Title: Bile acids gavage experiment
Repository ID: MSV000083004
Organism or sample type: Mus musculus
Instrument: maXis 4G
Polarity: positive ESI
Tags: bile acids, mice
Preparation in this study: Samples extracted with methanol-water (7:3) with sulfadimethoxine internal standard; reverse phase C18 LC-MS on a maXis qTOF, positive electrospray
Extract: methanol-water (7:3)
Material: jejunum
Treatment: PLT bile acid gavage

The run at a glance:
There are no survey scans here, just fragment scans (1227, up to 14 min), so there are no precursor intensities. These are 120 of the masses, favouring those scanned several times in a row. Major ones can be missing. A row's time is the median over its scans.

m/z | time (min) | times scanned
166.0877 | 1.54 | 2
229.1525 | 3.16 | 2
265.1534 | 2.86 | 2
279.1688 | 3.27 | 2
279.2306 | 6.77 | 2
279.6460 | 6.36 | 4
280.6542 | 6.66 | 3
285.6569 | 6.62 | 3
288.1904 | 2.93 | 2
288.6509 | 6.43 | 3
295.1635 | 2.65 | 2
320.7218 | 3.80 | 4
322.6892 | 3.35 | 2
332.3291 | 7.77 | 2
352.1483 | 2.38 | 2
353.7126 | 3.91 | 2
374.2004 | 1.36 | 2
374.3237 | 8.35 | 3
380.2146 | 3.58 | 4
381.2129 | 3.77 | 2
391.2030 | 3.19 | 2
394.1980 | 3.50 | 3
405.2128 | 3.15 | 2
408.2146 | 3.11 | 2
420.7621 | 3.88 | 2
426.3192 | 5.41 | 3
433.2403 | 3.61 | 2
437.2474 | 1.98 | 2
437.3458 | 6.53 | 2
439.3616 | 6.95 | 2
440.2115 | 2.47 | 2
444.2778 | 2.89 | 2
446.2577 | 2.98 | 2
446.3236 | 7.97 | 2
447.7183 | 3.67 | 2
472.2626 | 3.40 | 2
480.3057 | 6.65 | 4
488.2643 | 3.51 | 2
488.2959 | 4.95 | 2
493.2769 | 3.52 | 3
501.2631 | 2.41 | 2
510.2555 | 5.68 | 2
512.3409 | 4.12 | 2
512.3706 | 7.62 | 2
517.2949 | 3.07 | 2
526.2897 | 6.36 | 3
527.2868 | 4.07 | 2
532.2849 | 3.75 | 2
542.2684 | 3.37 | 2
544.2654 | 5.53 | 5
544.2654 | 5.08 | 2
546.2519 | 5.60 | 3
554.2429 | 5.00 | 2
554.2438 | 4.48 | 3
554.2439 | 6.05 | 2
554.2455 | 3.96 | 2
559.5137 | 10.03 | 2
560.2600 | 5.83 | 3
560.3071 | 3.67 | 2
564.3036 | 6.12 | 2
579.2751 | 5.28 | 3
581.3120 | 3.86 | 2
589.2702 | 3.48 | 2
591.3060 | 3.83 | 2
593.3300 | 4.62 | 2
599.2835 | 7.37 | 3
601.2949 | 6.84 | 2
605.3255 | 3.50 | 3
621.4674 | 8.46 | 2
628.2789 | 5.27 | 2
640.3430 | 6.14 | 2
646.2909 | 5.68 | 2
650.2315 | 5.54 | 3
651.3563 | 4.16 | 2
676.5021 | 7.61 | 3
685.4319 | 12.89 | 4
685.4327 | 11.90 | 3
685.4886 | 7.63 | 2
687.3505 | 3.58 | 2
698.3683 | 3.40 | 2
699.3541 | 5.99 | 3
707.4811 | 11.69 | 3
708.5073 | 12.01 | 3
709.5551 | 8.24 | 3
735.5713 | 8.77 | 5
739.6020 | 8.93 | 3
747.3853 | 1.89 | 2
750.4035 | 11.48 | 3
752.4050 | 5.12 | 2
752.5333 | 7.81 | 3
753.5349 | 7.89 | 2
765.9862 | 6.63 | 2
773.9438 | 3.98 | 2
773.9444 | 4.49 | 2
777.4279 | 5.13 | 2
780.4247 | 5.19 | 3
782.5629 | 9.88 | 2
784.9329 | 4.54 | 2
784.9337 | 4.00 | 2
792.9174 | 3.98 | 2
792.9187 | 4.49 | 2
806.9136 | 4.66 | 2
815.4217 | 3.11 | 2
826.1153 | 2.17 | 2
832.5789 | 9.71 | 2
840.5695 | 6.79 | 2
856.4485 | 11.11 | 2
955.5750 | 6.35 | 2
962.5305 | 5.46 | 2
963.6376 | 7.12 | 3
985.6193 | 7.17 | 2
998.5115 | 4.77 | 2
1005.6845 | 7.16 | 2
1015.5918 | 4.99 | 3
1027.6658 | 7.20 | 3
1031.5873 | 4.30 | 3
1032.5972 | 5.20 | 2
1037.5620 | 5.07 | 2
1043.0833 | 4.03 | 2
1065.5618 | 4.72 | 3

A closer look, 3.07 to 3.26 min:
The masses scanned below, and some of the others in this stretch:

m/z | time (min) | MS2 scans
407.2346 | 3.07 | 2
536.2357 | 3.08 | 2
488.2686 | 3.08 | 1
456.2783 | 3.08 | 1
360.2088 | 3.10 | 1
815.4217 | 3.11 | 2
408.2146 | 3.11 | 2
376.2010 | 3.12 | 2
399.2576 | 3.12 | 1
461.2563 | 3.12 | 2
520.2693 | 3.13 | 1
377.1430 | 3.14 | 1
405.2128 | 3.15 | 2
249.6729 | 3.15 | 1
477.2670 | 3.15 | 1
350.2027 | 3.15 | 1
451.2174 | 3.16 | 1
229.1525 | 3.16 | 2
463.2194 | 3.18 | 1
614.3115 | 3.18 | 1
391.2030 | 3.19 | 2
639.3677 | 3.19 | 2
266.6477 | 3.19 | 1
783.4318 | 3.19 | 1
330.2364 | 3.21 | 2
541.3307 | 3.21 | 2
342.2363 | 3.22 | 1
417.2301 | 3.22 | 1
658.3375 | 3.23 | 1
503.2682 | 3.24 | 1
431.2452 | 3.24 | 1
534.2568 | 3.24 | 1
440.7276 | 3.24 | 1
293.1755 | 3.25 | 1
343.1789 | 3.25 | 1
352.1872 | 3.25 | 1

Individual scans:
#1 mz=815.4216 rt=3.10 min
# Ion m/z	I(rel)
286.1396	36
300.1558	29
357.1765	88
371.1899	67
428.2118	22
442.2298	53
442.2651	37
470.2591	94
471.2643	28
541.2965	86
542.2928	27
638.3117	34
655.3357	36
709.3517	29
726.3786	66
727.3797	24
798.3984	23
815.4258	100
Tentative composition C34H59N10O13+. Confidence 0.69.
Peak formulas, by exact mass:
- 815.4258 = C34H59N10O13+ precursor
- 798.3984 = C34H56N9O13+
- 726.3786 = C31H52N9O11+
- 638.3117 = C23H44N9O12+

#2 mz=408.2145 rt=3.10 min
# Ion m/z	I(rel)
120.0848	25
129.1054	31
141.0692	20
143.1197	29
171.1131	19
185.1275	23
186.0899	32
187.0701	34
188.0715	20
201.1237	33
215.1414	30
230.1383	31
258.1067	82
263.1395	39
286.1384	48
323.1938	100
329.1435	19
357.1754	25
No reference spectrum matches. No formula scored well.

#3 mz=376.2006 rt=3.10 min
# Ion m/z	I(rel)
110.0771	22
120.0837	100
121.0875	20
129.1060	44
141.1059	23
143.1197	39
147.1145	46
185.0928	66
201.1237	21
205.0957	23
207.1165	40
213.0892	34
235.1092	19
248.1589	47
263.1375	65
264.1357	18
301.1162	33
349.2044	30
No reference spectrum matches. No formula scored well.

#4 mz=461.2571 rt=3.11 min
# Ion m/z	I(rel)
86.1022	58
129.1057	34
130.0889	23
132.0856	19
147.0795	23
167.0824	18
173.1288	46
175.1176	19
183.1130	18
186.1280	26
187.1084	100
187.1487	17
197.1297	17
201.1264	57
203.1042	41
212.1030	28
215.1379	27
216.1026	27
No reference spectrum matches. No formula scored well.

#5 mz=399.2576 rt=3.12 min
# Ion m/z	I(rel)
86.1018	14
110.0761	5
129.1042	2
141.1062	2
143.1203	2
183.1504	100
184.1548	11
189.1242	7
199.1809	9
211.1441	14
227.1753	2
C19H35N4O5+; most likely C19H34N4O5 as [M+H]+. No structure assigned. Confidence 0.91. Likely class: Polypeptides.
Peak formulas, by exact mass:
- 211.1441 = C11H19N2O2+
- 199.1809 = C11H23N2O+
- 189.1242 = C8H17N2O3+
- 183.1504 = C10H19N2O+

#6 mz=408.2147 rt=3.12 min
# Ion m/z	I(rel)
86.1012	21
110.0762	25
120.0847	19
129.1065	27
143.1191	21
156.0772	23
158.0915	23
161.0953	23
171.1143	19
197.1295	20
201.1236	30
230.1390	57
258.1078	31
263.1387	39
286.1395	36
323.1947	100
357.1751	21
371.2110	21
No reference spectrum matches. No formula scored well. By mass alone: 143.1191 C7H15N2O+.

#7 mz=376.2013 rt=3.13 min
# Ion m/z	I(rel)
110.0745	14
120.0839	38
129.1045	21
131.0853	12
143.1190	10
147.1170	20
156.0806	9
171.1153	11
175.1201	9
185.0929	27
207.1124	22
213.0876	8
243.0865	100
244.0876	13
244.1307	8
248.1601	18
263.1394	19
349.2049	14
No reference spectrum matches. No formula scored well. By mass alone: 156.0806 C11H10N+, 147.1170 C11H15+, 143.1190 C7H15N2O+, 131.0853 C10H11+.

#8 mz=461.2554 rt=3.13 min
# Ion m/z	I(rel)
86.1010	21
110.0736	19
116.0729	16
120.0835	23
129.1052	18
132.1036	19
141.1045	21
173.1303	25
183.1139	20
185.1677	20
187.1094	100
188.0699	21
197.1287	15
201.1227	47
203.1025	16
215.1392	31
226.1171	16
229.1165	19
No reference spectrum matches. No formula scored well.

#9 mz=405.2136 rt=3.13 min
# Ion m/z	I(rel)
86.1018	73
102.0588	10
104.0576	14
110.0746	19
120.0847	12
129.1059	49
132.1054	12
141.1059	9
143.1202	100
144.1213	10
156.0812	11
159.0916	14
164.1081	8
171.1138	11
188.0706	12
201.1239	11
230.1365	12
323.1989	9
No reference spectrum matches. No formula scored well. By mass alone: 164.1081 C10H14NO+, 159.0916 C10H11N2+, 156.0812 C11H10N+.

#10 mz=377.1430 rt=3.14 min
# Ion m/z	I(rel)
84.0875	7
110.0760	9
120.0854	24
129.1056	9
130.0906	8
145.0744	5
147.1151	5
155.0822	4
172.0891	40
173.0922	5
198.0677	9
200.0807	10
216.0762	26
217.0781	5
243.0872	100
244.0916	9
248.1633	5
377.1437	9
Likely Riboflavin, Cc1cc2nc3c(=O)[nH]c(=O)nc-3n(CC(O)C(O)C(O)CO)c2cc1C (C17H20N4O6, [M+H]+). Confidence 0.87. Likely class: Pteridines and derivatives.
Chance of each structure for C17H20N4O6 [M+H]+:
- Riboflavin, Cc1cc2nc3c(=O)[nH]c(=O)nc-3n(CC(O)C(O)C(O)CO)c2cc1C 0.87
- something else 0.13
Peak formulas, by exact mass:
- 377.1437 = C17H21N4O6+ precursor
- 216.0762 = C11H10N3O2+
- 172.0891 = C12H12O+•
- 155.0822 = C7H11N2O2+

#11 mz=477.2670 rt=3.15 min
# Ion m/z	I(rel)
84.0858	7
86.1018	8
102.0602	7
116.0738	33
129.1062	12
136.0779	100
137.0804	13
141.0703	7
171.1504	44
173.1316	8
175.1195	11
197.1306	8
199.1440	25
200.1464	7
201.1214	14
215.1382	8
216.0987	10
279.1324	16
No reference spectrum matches. No formula scored well. By mass alone: 171.1504 C9H19N2O+, 141.0703 C11H9+.

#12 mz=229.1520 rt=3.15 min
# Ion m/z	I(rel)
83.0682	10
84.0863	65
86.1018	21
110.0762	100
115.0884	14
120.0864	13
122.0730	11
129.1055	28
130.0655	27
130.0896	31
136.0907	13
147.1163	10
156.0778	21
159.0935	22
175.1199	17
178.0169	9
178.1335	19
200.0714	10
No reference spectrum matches. No formula scored well.

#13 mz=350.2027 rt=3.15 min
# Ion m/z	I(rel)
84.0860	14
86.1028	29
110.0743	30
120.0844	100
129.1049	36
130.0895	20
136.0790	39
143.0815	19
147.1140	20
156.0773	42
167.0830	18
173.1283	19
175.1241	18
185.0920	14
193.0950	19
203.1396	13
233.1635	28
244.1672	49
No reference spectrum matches. No formula scored well. By mass alone: 143.0815 C6H11N2O2+.

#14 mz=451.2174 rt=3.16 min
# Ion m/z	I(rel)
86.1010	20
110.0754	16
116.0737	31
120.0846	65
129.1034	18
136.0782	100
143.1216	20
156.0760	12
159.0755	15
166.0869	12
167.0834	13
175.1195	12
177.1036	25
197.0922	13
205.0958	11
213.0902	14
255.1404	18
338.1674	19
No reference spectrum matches. No formula scored well. By mass alone: 129.1034 C6H13N2O+.

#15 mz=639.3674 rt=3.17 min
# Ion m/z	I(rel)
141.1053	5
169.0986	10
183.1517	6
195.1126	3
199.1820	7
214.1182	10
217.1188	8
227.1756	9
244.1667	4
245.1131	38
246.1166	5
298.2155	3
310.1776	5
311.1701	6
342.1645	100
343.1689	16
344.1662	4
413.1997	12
C30H51N6O9+; most likely C30H50N6O9 as [M+H]+. No structure assigned. Confidence 0.93. Likely class: Polypeptides.
Peak formulas, by exact mass:
- 413.1997 = C13H29N6O9+
- 310.1776 = C15H24N3O4+
- 245.1131 = C10H17N2O5+
- 227.1756 = C12H23N2O2+
- 217.1188 = C9H17N2O4+
- 214.1182 = C9H16N3O3+
- 199.1820 = C11H23N2O+
- 169.0986 = C8H13N2O2+

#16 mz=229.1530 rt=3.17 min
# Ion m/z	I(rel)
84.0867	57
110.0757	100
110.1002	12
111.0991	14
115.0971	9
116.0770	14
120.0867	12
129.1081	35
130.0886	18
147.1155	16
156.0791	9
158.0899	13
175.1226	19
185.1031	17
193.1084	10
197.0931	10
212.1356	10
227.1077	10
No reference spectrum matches. No formula scored well. Mass differences fit 3 H2O to 175.1226.

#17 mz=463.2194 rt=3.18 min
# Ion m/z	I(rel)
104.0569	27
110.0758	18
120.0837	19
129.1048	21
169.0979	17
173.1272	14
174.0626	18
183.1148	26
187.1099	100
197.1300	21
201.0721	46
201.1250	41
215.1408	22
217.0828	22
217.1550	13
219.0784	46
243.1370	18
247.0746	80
Tentative composition C19H35N4O7S+. Confidence 0.54.
Chance of each structure for C19H34N4O7S [M+H]+:
- CSCCC(N)C(=O)NC(CC(=O)O)C(=O)NC(C(=O)NC(C(=O)O)C(C)C)C(C)C (in silico) 0.12
- something else 0.88
Peak formulas, by exact mass:
- 243.1370 = C14H17N3O+•
- 219.0784 = C14H9N3+•
- 217.1550 = C10H21N2O3+
- 217.0828 = C8H13N2O5+
- 215.1408 = C10H19N2O3+
- 201.1250 = C9H17N2O3+
- 201.0721 = C4H13N2O7+
- 197.1300 = C10H17N2O2+
- 187.1099 = C11H13N3+•
- 169.0979 = C8H13N2O2+
- 120.0837 = C5H14NS+

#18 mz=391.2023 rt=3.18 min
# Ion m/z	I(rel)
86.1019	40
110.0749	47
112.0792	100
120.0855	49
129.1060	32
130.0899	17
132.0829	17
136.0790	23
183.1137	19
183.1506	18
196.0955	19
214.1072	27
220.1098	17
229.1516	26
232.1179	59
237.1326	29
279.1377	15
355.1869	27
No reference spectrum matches. No formula scored well. Mass differences fit C6H10O5 to 229.1516.

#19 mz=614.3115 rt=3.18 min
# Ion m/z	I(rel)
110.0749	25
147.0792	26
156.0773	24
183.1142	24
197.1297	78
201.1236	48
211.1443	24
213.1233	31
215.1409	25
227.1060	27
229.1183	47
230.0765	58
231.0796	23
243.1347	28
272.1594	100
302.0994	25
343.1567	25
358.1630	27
C26H44N7O10+; most likely C26H43N7O10 as [M+H]+. No structure assigned. This scan alone may not settle the call. Confidence 0.77.
Peak formulas, by exact mass:
- 358.1630 = C15H24N3O7+
- 272.1594 = C10H20N6O3+•
- 229.1183 = C10H17N2O4+
- 215.1409 = C10H19N2O3+
- 213.1233 = C10H17N2O3+
- 211.1443 = C11H19N2O2+
- 201.1236 = C9H17N2O3+
- 197.1297 = C10H17N2O2+
- 183.1142 = C9H15N2O2+
- 156.0773 = C6H10N3O2+
- 147.0792 = C8H9N3+•

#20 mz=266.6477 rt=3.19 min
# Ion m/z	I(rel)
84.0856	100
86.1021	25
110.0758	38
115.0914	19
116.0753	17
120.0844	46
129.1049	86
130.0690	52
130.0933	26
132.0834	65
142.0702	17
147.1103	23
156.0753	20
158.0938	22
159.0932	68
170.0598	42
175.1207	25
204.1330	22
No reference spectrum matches. No formula scored well.

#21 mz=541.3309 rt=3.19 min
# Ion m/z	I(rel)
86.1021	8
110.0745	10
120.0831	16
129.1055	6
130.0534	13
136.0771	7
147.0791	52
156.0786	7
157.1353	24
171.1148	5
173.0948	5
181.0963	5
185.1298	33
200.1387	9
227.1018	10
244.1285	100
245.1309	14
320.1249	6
C25H45N6O7+; most likely C25H44N6O7 as [M+H]+. No structure assigned. Confidence 0.71.
Peak formulas, by exact mass:
- 185.1298 = C9H17N2O2+
- 147.0791 = C8H9N3+•
- 130.0534 = C8H6N2+•

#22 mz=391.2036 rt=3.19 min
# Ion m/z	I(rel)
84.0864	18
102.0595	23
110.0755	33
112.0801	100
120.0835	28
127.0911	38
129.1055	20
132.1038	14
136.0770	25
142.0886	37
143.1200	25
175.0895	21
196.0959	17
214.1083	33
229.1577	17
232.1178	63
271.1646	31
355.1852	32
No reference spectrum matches. No formula scored well. Mass differences fit 2 H2O to 355.1852. By mass alone: 136.0770 C8H10NO+. Commonly read as 136.0770 (tyrosine immonium), though other structures fit.

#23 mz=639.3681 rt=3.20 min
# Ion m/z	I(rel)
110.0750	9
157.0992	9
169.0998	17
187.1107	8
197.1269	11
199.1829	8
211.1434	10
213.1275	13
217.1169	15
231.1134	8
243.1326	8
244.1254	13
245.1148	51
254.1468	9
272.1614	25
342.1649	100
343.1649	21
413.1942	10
C30H51N6O9+; most likely C30H50N6O9 as [M+H]+. No structure assigned. This scan alone may not settle the call. Confidence 0.90.
Peak formulas, by exact mass:
- 413.1942 = C19H29N2O8+
- 272.1614 = C12H22N3O4+
- 254.1468 = C7H20N5O5+
- 244.1254 = C5H18N5O6+
- 231.1134 = C13H15N2O2+
- 213.1275 = C15H17O+
- 197.1269 = C8H15N5O+•

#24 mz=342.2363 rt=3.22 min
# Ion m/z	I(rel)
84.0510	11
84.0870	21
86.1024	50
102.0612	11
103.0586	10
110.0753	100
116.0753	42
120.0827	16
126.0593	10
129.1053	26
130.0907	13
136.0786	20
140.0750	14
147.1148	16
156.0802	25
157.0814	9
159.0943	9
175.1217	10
Tentative composition C17H32N3O4+. This scan alone may not settle the call. Much of the strong signal is not assigned to this ion.

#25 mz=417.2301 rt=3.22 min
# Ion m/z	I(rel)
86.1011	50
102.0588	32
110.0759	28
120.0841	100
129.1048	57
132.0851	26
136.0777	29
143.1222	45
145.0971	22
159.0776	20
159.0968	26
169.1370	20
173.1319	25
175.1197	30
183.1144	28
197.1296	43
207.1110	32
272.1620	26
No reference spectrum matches. No formula scored well. By mass alone: 145.0971 C6H13N2O2+.

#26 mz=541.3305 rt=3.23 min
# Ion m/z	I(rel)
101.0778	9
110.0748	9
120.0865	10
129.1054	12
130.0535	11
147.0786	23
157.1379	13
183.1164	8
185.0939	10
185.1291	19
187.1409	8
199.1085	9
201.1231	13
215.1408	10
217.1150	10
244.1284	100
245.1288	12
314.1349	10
Tentative composition C25H45N6O7+. Confidence 0.72.
Peak formulas, by exact mass:
- 314.1349 = C13H20N3O6+
- 215.1408 = C10H19N2O3+
- 201.1231 = C9H17N2O3+
- 199.1085 = C9H15N2O3+
- 185.1291 = C9H17N2O2+
- 183.1164 = C14H15+
- 147.0786 = C8H9N3+•
- 130.0535 = C8H6N2+•

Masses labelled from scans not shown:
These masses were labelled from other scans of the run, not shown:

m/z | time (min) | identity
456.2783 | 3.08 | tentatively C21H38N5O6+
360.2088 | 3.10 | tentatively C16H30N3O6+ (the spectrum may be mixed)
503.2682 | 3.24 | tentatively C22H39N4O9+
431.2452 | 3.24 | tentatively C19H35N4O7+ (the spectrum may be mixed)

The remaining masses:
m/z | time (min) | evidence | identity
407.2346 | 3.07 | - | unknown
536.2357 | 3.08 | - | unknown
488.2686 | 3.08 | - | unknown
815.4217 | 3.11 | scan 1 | tentatively C34H59N10O13+
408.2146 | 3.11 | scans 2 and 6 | unknown
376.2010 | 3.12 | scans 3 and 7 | unknown
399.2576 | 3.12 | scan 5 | probably C19H34N4O5 [M+H]+
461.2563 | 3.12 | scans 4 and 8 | unknown
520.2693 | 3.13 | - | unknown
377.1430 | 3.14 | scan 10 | likely Riboflavin, C17H20N4O6 [M+H]+
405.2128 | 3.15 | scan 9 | unknown
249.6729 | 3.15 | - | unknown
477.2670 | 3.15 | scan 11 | unknown
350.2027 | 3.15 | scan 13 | unknown
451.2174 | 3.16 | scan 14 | unknown
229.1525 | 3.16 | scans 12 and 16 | unknown
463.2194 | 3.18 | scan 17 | tentatively C19H35N4O7S+
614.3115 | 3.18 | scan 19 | probably C26H43N7O10 [M+H]+
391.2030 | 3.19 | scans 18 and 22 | unknown
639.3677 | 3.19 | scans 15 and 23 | probably C30H50N6O9 [M+H]+
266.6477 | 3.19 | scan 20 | unknown
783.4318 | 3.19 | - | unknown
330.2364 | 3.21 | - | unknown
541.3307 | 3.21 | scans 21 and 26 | probably C25H44N6O7 [M+H]+
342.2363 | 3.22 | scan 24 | tentatively C17H32N3O4+ (the spectrum may be mixed)
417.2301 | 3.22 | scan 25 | unknown
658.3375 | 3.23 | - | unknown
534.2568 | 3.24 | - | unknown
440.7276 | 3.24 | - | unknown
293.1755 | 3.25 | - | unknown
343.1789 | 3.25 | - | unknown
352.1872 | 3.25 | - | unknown